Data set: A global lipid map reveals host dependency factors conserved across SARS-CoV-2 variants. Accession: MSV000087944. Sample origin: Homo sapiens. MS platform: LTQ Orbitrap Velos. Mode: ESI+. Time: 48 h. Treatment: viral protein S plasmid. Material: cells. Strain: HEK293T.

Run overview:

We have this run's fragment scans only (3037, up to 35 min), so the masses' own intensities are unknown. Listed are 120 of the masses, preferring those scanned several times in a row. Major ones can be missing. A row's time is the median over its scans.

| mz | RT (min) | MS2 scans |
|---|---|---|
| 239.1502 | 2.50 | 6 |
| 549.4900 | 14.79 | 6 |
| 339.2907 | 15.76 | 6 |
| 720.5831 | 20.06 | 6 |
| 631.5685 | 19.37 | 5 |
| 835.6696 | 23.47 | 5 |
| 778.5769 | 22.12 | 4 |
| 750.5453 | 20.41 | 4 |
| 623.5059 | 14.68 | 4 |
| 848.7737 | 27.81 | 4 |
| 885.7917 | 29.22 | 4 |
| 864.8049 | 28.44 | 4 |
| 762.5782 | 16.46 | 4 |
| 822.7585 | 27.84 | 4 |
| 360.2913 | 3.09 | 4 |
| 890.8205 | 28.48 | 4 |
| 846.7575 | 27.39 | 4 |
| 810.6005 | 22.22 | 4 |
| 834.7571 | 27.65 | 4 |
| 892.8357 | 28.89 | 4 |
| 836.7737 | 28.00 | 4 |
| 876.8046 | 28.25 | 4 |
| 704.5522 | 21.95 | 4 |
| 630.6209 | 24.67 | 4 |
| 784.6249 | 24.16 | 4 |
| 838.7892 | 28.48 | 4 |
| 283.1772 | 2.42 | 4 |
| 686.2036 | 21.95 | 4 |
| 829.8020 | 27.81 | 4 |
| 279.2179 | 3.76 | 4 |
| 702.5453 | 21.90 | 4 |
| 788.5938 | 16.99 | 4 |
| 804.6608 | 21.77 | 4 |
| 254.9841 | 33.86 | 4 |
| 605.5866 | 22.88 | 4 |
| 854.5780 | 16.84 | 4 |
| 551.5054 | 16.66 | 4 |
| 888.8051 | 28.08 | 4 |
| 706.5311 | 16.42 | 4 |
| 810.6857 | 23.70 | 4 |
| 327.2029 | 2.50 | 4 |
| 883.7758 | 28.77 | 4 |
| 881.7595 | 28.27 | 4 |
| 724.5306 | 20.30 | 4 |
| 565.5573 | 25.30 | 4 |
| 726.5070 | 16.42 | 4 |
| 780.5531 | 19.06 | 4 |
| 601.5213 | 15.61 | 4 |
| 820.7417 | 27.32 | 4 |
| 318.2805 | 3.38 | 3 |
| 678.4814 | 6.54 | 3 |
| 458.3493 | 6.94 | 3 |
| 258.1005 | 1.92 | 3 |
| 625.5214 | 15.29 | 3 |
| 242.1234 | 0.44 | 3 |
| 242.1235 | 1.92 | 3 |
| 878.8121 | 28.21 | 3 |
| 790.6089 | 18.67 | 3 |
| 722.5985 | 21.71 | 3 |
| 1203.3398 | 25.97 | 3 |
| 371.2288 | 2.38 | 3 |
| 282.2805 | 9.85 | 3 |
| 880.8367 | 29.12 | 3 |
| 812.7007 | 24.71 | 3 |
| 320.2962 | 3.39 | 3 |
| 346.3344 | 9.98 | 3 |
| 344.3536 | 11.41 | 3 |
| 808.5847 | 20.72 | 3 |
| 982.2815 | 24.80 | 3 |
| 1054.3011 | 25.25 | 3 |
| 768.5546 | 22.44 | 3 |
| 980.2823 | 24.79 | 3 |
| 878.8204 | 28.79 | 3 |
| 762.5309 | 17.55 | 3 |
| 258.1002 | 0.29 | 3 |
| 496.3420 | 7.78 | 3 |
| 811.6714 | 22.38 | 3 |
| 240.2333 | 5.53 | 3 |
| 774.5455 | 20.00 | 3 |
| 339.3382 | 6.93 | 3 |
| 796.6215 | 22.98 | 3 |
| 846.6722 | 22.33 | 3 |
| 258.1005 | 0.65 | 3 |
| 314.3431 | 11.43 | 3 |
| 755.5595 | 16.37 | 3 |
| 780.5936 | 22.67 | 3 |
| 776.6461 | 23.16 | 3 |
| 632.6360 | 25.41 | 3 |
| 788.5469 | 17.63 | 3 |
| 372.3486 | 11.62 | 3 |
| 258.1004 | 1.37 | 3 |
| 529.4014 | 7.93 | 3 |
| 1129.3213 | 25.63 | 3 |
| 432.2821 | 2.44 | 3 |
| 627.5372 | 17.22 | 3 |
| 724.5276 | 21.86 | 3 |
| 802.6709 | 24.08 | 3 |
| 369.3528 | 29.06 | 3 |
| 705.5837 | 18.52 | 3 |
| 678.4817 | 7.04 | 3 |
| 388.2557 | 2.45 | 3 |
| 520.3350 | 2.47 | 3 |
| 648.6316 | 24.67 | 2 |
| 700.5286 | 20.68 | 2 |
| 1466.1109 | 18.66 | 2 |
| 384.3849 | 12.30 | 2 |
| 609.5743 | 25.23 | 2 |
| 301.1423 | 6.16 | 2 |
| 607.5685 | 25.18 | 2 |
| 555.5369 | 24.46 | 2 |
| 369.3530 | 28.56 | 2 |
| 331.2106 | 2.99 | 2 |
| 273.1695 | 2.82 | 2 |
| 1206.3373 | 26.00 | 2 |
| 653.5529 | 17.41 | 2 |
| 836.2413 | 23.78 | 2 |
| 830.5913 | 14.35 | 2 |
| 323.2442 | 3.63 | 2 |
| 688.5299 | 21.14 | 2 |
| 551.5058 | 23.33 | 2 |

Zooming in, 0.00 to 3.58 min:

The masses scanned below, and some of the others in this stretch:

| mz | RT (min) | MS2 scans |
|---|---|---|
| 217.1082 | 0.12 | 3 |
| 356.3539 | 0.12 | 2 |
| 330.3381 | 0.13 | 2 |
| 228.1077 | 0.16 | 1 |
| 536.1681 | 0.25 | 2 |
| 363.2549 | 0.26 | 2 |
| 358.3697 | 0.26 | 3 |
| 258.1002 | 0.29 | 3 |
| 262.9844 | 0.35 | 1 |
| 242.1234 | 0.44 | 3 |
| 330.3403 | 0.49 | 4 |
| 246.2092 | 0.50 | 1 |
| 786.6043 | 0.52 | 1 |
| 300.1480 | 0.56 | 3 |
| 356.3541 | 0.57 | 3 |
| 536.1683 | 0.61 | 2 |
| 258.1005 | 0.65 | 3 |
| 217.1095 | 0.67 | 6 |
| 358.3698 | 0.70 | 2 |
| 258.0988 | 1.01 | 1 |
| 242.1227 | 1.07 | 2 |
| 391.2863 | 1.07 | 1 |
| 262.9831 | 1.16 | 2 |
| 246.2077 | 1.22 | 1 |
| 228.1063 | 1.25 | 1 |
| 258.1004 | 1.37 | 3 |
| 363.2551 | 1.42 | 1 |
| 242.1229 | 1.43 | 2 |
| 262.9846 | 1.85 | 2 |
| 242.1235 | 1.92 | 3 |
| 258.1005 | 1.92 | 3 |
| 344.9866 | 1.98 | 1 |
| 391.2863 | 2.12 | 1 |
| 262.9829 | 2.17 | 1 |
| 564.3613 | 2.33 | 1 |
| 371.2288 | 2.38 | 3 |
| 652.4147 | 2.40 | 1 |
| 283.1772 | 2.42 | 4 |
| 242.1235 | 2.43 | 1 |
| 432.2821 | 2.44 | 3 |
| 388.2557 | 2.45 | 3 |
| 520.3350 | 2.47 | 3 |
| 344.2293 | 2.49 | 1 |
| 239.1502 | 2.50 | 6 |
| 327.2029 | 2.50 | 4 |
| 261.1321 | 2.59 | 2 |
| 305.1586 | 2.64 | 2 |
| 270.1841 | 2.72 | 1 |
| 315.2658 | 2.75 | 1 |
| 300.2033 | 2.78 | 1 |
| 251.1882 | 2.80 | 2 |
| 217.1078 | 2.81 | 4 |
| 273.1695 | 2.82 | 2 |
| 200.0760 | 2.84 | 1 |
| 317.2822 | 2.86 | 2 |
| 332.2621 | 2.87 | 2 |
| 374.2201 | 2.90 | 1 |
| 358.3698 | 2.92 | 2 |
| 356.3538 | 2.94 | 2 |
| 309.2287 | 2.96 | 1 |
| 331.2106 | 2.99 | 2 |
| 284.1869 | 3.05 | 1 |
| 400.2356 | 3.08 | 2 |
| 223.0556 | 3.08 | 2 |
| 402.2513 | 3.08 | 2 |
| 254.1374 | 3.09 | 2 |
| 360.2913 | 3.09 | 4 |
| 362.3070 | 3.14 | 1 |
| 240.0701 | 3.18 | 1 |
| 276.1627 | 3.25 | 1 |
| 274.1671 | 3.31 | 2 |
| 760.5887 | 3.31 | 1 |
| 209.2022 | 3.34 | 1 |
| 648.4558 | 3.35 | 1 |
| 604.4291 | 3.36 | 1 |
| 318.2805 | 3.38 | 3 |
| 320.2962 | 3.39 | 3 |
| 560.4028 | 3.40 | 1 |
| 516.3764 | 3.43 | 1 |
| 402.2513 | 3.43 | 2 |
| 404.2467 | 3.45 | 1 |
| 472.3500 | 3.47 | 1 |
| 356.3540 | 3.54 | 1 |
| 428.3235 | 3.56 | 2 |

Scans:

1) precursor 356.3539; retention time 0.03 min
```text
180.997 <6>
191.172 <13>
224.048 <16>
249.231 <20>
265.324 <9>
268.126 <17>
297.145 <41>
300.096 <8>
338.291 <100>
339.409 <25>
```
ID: Best ion formula, uncertain: C22H46NO2+. Some main peaks are unassigned, so the spectrum may be mixed.

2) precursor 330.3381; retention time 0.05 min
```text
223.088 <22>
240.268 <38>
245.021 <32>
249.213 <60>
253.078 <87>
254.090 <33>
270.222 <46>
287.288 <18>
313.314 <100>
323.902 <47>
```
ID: Best ion formula, uncertain: C20H44NO2+. Some main peaks are unassigned, so the spectrum may be mixed.

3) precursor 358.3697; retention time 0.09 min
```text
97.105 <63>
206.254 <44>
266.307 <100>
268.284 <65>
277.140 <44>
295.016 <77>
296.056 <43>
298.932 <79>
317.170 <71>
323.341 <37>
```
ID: The ion is C22H48NO2+. A better scan would help confirm this. Some main peaks are unassigned, so the spectrum may be mixed.

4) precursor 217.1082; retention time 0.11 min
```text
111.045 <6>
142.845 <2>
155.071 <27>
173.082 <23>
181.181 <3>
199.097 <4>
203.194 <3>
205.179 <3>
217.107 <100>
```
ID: Losses from the precursor: H2O to 199.097. Formula candidates: C10H17O5+ 0.89. Top candidate: [M+H]+ of C10H16O5. Under C10H17O5+: assigned product ions: 199.097 C10H15O4+, 173.082 C8H13O4+, 155.071 C8H11O3+, 111.045 C6H7O2+. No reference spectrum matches.

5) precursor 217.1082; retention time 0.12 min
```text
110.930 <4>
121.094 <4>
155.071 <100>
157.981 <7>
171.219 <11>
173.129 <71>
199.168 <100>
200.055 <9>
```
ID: Small ions: 155.071 C8H11O3+. Formula: undetermined. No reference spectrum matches.

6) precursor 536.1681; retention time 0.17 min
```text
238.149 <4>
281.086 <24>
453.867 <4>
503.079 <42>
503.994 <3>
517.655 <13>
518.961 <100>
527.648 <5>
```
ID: Likely siloxane background ion. A better scan would help confirm this. Confidence 0.93.

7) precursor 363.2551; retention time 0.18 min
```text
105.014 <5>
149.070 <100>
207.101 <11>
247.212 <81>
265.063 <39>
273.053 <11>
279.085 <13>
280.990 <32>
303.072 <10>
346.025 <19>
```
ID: Best ion formula, uncertain: C22H35O4+. A better scan would help confirm this. Some main peaks are unassigned, so the spectrum may be mixed.

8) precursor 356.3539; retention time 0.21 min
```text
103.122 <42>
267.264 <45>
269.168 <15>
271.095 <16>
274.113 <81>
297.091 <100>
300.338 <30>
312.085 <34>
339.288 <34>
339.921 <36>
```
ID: Best ion formula, uncertain: C22H46NO2+. Some main peaks are unassigned, so the spectrum may be mixed.

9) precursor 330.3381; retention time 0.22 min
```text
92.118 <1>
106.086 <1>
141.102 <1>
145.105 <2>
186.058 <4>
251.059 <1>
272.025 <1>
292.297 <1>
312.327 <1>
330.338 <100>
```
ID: Best ion formula, uncertain: C20H44NO2+.

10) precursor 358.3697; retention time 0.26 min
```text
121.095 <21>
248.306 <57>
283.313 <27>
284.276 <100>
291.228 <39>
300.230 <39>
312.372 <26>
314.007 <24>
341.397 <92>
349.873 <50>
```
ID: Best ion formula, uncertain: C22H48NO2+. A better scan would help confirm this. Some main peaks are unassigned, so the spectrum may be mixed.

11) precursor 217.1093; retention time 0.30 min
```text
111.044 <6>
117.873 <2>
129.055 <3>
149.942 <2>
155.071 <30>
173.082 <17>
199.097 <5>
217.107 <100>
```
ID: Small ions: 173.082 C8H13O4+, 155.071 C8H11O3+. Formula: undetermined. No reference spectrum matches.

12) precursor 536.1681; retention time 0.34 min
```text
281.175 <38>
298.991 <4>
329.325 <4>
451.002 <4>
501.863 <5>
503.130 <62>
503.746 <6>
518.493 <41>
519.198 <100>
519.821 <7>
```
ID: Likely siloxane background ion. A better scan would help confirm this. Confidence 0.93.

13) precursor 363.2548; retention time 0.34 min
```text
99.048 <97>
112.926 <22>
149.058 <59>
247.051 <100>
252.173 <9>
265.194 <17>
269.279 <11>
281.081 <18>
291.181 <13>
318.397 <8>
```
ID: Best ion formula, uncertain: C22H35O4+. A better scan would help confirm this. Some main peaks are unassigned, so the spectrum may be mixed.

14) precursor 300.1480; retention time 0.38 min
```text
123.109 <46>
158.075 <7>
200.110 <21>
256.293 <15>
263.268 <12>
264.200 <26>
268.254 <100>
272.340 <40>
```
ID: Best ion formula, uncertain: C14H23ClN3O2+. A better scan would help confirm this. Some main peaks are unassigned, so the spectrum may be mixed.

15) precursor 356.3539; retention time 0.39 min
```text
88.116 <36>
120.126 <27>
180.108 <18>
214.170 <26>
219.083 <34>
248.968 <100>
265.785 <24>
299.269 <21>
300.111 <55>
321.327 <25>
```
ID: Best ion formula, uncertain: C22H46NO2+. Some main peaks are unassigned, so the spectrum may be mixed.

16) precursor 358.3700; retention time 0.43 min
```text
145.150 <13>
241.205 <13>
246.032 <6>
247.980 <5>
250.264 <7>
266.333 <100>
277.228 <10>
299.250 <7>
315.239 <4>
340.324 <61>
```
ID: Best ion formula, uncertain: C22H48NO2+. A better scan would help confirm this. Some main peaks are unassigned, so the spectrum may be mixed.

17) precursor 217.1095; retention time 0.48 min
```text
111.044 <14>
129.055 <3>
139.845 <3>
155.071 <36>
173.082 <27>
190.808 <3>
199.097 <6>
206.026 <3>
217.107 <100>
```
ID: Small ions: 173.082 C8H13O4+, 155.071 C8H11O3+, 129.055 C6H9O3+. Formula: undetermined. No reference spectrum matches.

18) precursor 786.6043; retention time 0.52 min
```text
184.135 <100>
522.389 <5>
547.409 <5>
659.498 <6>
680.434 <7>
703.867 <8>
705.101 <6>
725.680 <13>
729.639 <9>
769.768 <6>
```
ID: Best ion formula, uncertain: C44H85NO8P+. Confidence 0.76. Likely class: Glycerophospholipids.
Assigned peaks:
  m/z 184.135 C10H18NO2+

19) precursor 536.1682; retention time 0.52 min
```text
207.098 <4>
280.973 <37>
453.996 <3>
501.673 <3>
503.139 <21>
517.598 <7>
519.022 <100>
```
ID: Likely siloxane background ion. A better scan would help confirm this. Confidence 0.92.

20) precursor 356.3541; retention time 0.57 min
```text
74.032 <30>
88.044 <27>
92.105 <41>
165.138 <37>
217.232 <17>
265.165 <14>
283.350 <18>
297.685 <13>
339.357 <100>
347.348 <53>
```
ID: The ion is C22H46NO2+. A better scan would help confirm this. Some main peaks are unassigned, so the spectrum may be mixed.

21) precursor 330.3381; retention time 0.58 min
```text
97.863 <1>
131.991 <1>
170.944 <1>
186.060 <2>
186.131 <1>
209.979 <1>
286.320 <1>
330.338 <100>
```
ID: Best ion formula, uncertain: C20H44NO2+.

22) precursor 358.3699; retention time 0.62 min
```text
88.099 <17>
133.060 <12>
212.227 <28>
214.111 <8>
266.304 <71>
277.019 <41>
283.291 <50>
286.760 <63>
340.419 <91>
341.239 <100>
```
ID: Best ion formula, uncertain: C22H48NO2+. A better scan would help confirm this. Some main peaks are unassigned, so the spectrum may be mixed.

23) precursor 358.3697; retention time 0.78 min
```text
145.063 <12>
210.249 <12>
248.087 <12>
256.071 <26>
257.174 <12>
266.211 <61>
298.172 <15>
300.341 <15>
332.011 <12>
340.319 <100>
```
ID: Best ion formula, uncertain: C22H48NO2+. A better scan would help confirm this. Some main peaks are unassigned, so the spectrum may be mixed.

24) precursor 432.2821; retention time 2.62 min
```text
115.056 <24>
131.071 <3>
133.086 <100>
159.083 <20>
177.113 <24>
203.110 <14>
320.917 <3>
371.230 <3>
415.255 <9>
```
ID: Likely Nonaethylene glycol, OCCOCCOCCOCCOCCOCCOCCOCCOCCO (C18H38O10, [M+NH4]+). Confidence 0.77. Likely class: Organooxygen compounds.
Possible structures for C18H38O10 [M+NH4]+ (probability):
  Nonaethylene glycol, OCCOCCOCCOCCOCCOCCOCCOCCOCCO 77%
  none of these 23%
Assigned peaks:
  m/z 415.255 C18H39O10+
  m/z 177.113 C8H17O4+ from *CCOCCOCCOCCO
  m/z 133.086 C6H13O3+ from *CCOCCOCCO

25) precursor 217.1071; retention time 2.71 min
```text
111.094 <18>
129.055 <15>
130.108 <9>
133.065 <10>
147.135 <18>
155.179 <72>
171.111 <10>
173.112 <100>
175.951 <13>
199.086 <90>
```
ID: Best ion formula, uncertain: C10H17O5+. A better scan would help confirm this. Some main peaks are unassigned, so the spectrum may be mixed.

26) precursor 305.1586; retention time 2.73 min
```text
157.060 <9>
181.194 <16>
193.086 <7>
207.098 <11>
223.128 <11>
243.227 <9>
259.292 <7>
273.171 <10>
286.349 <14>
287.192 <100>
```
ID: The ion is C12H26NaO7+. Another ion of the same compound would help confirm this. Some main peaks are unassigned, so the spectrum may be mixed.

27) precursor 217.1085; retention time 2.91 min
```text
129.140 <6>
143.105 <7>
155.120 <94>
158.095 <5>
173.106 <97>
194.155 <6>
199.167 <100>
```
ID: Best ion formula, uncertain: C10H17O5+. A better scan would help confirm this. Some main peaks are unassigned, so the spectrum may be mixed.

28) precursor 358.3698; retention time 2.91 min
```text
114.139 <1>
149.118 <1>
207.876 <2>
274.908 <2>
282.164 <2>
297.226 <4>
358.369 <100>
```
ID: Best ion formula, uncertain: C22H48NO2+. A better scan would help confirm this.

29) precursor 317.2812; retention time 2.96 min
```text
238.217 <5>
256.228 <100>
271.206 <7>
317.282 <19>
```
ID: C17H37N2O3+; most likely C17H36N2O3 as [M+H]+. No structure assigned. Confidence 0.84.
Possible structures for C17H36N2O3 [M+H]+ (probability):
  O=C(CCCCCCCCCCCO)NCCCNCCO (in silico) 8%
  CCCCCCCCCC(O)CC(=O)NCCCNCCO (in silico) 7%
  none of these 85%
Assigned peaks:
  m/z 317.282 C17H37N2O3+ precursor
  m/z 256.228 C15H30NO2+
  m/z 238.217 C15H28NO+

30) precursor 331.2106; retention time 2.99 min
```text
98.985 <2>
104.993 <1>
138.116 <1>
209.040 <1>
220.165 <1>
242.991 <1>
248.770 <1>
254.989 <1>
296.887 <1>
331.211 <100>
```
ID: Best ion formula, uncertain: C15H32NaO6+. Another ion of the same compound would help confirm this.

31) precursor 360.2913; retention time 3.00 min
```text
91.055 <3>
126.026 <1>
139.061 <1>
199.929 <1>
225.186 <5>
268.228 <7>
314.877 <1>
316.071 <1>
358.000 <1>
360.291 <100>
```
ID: C23H38NO2+; most likely C23H38NO2 as [M]+. No structure assigned. Confidence 0.70.
Assigned peaks:
  m/z 360.291 C23H38NO2+ precursor
  m/z 268.228 C16H30NO2+
  m/z 225.186 C14H25O2+
  m/z 91.055 C7H7+

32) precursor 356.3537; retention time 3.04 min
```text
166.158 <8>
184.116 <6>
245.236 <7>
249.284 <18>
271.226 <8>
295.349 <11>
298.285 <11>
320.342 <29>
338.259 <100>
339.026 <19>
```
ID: Best ion formula, uncertain: C22H46NO2+. Some main peaks are unassigned, so the spectrum may be mixed.

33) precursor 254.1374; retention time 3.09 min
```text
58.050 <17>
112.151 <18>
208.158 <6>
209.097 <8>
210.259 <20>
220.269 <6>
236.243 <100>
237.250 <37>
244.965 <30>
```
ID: Best ion formula, uncertain: C11H21NNaO4+. Another ion of the same compound would help confirm this. Some main peaks are unassigned, so the spectrum may be mixed.

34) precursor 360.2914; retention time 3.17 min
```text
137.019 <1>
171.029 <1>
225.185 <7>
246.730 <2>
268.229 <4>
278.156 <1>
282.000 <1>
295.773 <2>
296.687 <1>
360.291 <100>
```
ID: Best ion formula, uncertain: C23H38NO2+.

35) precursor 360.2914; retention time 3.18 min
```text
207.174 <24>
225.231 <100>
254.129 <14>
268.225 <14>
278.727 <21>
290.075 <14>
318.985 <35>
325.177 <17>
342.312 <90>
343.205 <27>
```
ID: Best ion formula, uncertain: C23H38NO2+. A better scan would help confirm this. Some main peaks are unassigned, so the spectrum may be mixed.

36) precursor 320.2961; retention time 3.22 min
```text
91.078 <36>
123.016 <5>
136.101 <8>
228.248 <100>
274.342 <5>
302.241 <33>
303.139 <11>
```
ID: Best ion formula, uncertain: C21H38NO+. A better scan would help confirm this. Some main peaks are unassigned, so the spectrum may be mixed.

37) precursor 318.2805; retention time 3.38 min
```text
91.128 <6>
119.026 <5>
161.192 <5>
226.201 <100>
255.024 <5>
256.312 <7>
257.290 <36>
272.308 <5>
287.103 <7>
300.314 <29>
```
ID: Best ion formula, uncertain: C21H36NO+. Some main peaks are unassigned, so the spectrum may be mixed.

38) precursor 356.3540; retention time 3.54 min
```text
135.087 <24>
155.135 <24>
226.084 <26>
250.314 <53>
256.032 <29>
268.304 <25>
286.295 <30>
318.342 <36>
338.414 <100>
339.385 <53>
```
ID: Best ion formula, uncertain: C22H46NO2+. Some main peaks are unassigned, so the spectrum may be mixed.

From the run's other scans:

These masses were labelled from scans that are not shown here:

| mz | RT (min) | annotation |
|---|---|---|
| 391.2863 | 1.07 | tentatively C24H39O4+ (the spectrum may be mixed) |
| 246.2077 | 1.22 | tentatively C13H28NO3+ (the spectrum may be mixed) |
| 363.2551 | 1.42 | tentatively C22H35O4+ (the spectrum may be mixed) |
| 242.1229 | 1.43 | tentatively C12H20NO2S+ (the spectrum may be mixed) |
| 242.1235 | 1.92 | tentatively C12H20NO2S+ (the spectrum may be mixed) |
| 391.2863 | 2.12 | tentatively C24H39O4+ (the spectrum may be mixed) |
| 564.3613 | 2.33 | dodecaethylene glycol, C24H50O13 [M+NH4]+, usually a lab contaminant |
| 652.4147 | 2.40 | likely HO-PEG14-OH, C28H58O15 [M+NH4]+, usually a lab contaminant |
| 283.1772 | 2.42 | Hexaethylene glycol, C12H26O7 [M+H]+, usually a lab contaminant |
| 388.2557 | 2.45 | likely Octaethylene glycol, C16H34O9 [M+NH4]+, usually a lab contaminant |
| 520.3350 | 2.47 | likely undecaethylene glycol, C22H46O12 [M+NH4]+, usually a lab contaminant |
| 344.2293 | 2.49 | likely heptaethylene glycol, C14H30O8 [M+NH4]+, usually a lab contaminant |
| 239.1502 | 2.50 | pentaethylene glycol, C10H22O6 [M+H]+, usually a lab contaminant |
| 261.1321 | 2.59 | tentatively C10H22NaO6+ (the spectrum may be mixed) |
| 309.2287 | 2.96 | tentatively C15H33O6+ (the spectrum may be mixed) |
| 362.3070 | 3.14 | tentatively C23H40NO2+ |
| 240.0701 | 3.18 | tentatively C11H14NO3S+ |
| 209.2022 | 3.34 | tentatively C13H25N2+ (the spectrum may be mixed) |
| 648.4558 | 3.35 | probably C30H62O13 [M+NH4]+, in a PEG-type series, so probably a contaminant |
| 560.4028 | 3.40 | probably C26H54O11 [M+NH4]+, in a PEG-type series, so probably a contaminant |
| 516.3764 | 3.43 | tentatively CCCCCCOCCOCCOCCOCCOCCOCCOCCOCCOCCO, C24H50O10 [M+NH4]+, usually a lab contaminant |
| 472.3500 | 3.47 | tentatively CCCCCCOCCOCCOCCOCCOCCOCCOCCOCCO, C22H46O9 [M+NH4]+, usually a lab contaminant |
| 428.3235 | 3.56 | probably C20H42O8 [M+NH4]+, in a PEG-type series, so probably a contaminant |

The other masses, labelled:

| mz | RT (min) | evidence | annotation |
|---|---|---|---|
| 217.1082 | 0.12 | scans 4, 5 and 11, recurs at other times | unknown (perhaps background, or a peak's tail) |
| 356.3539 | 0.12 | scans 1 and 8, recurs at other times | tentatively C22H46NO2+ (the spectrum may be mixed) (perhaps background, or a peak's tail) |
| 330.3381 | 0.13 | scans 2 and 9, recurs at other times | tentatively C20H44NO2+ (the spectrum may be mixed) (perhaps background, or a peak's tail) |
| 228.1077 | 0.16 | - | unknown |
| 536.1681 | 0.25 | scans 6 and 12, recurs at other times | probably a siloxane background ion (perhaps background, or a peak's tail) |
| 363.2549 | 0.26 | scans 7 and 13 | tentatively C22H35O4+ (the spectrum may be mixed) |
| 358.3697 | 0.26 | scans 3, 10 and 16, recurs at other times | probably C22H48NO2+ (the spectrum may be mixed) (perhaps background, or a peak's tail) |
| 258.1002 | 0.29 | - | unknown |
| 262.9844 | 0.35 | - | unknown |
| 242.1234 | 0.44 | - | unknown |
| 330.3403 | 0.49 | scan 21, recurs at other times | tentatively C20H44NO2+ (perhaps background, or a peak's tail) |
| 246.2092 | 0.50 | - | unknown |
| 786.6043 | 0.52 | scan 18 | tentatively C44H85NO8P+ |
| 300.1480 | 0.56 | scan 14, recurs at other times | tentatively C14H23ClN3O2+ (the spectrum may be mixed) (perhaps background, or a peak's tail) |
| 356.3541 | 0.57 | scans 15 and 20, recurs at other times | tentatively C22H46NO2+ (the spectrum may be mixed) (perhaps background, or a peak's tail) |
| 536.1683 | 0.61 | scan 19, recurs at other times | probably a siloxane background ion (perhaps background, or a peak's tail) |
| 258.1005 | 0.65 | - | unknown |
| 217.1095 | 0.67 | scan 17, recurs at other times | unknown (perhaps background, or a peak's tail) |
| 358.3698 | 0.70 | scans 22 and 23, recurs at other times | tentatively C22H48NO2+ (the spectrum may be mixed) (perhaps background, or a peak's tail) |
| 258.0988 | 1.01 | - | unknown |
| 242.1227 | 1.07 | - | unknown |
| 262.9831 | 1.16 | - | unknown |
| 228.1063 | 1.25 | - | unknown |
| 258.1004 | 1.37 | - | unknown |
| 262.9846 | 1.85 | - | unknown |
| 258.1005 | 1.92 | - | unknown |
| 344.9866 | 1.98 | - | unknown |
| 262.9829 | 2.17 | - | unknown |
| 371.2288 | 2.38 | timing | probably [M+H]+ of the molecule that gives 388.2557 (likely Octaethylene glycol), usually a lab contaminant |
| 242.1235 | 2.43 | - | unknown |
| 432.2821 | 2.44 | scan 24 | likely Nonaethylene glycol, C18H38O10 [M+NH4]+, usually a lab contaminant |
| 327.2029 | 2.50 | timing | probably [M+H]+ of the molecule that gives 344.2293 (likely heptaethylene glycol), usually a lab contaminant |
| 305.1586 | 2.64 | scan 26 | probably C12H26NaO7+ (the spectrum may be mixed) |
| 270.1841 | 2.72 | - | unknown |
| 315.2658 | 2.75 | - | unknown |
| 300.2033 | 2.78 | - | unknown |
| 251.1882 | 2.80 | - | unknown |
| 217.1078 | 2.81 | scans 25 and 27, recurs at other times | tentatively C10H17O5+ (the spectrum may be mixed) (perhaps background, or a peak's tail) |
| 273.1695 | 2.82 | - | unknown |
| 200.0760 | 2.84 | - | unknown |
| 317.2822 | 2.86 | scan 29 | probably C17H36N2O3 [M+H]+ |
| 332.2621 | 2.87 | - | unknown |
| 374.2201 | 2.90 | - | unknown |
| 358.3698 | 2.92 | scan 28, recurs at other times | tentatively C22H48NO2+ (perhaps background, or a peak's tail) |
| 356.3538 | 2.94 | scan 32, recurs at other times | tentatively C22H46NO2+ (the spectrum may be mixed) (perhaps background, or a peak's tail) |
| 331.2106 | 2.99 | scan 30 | tentatively C15H32NaO6+ |
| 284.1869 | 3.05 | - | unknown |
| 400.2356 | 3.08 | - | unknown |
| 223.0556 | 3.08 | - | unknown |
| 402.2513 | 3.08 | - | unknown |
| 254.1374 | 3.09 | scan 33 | tentatively C11H21NNaO4+ (the spectrum may be mixed) |
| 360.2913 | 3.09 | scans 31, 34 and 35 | probably C23H38NO2 [M]+ |
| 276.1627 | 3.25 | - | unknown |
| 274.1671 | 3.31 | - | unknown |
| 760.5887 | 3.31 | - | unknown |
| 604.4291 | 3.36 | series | probably an ethoxylated polymer, in a series with steps of C2H4O |
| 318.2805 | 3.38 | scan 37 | tentatively C21H36NO+ (the spectrum may be mixed) |
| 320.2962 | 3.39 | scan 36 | tentatively C21H38NO+ (the spectrum may be mixed) |
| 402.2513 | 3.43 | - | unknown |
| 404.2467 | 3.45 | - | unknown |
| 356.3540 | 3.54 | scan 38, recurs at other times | tentatively C22H46NO2+ (the spectrum may be mixed) (perhaps background, or a peak's tail) |

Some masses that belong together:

- At 2.45 min, 2 masses probably come from one molecule, likely Octaethylene glycol (C16H34O9), usually a lab contaminant: 388.2557 [M+NH4]+ and 371.2288 [M+H]+.
- At 2.49 min, 2 masses probably come from one molecule, likely heptaethylene glycol (C14H30O8), usually a lab contaminant: 344.2293 [M+NH4]+ and 327.2029 [M+H]+.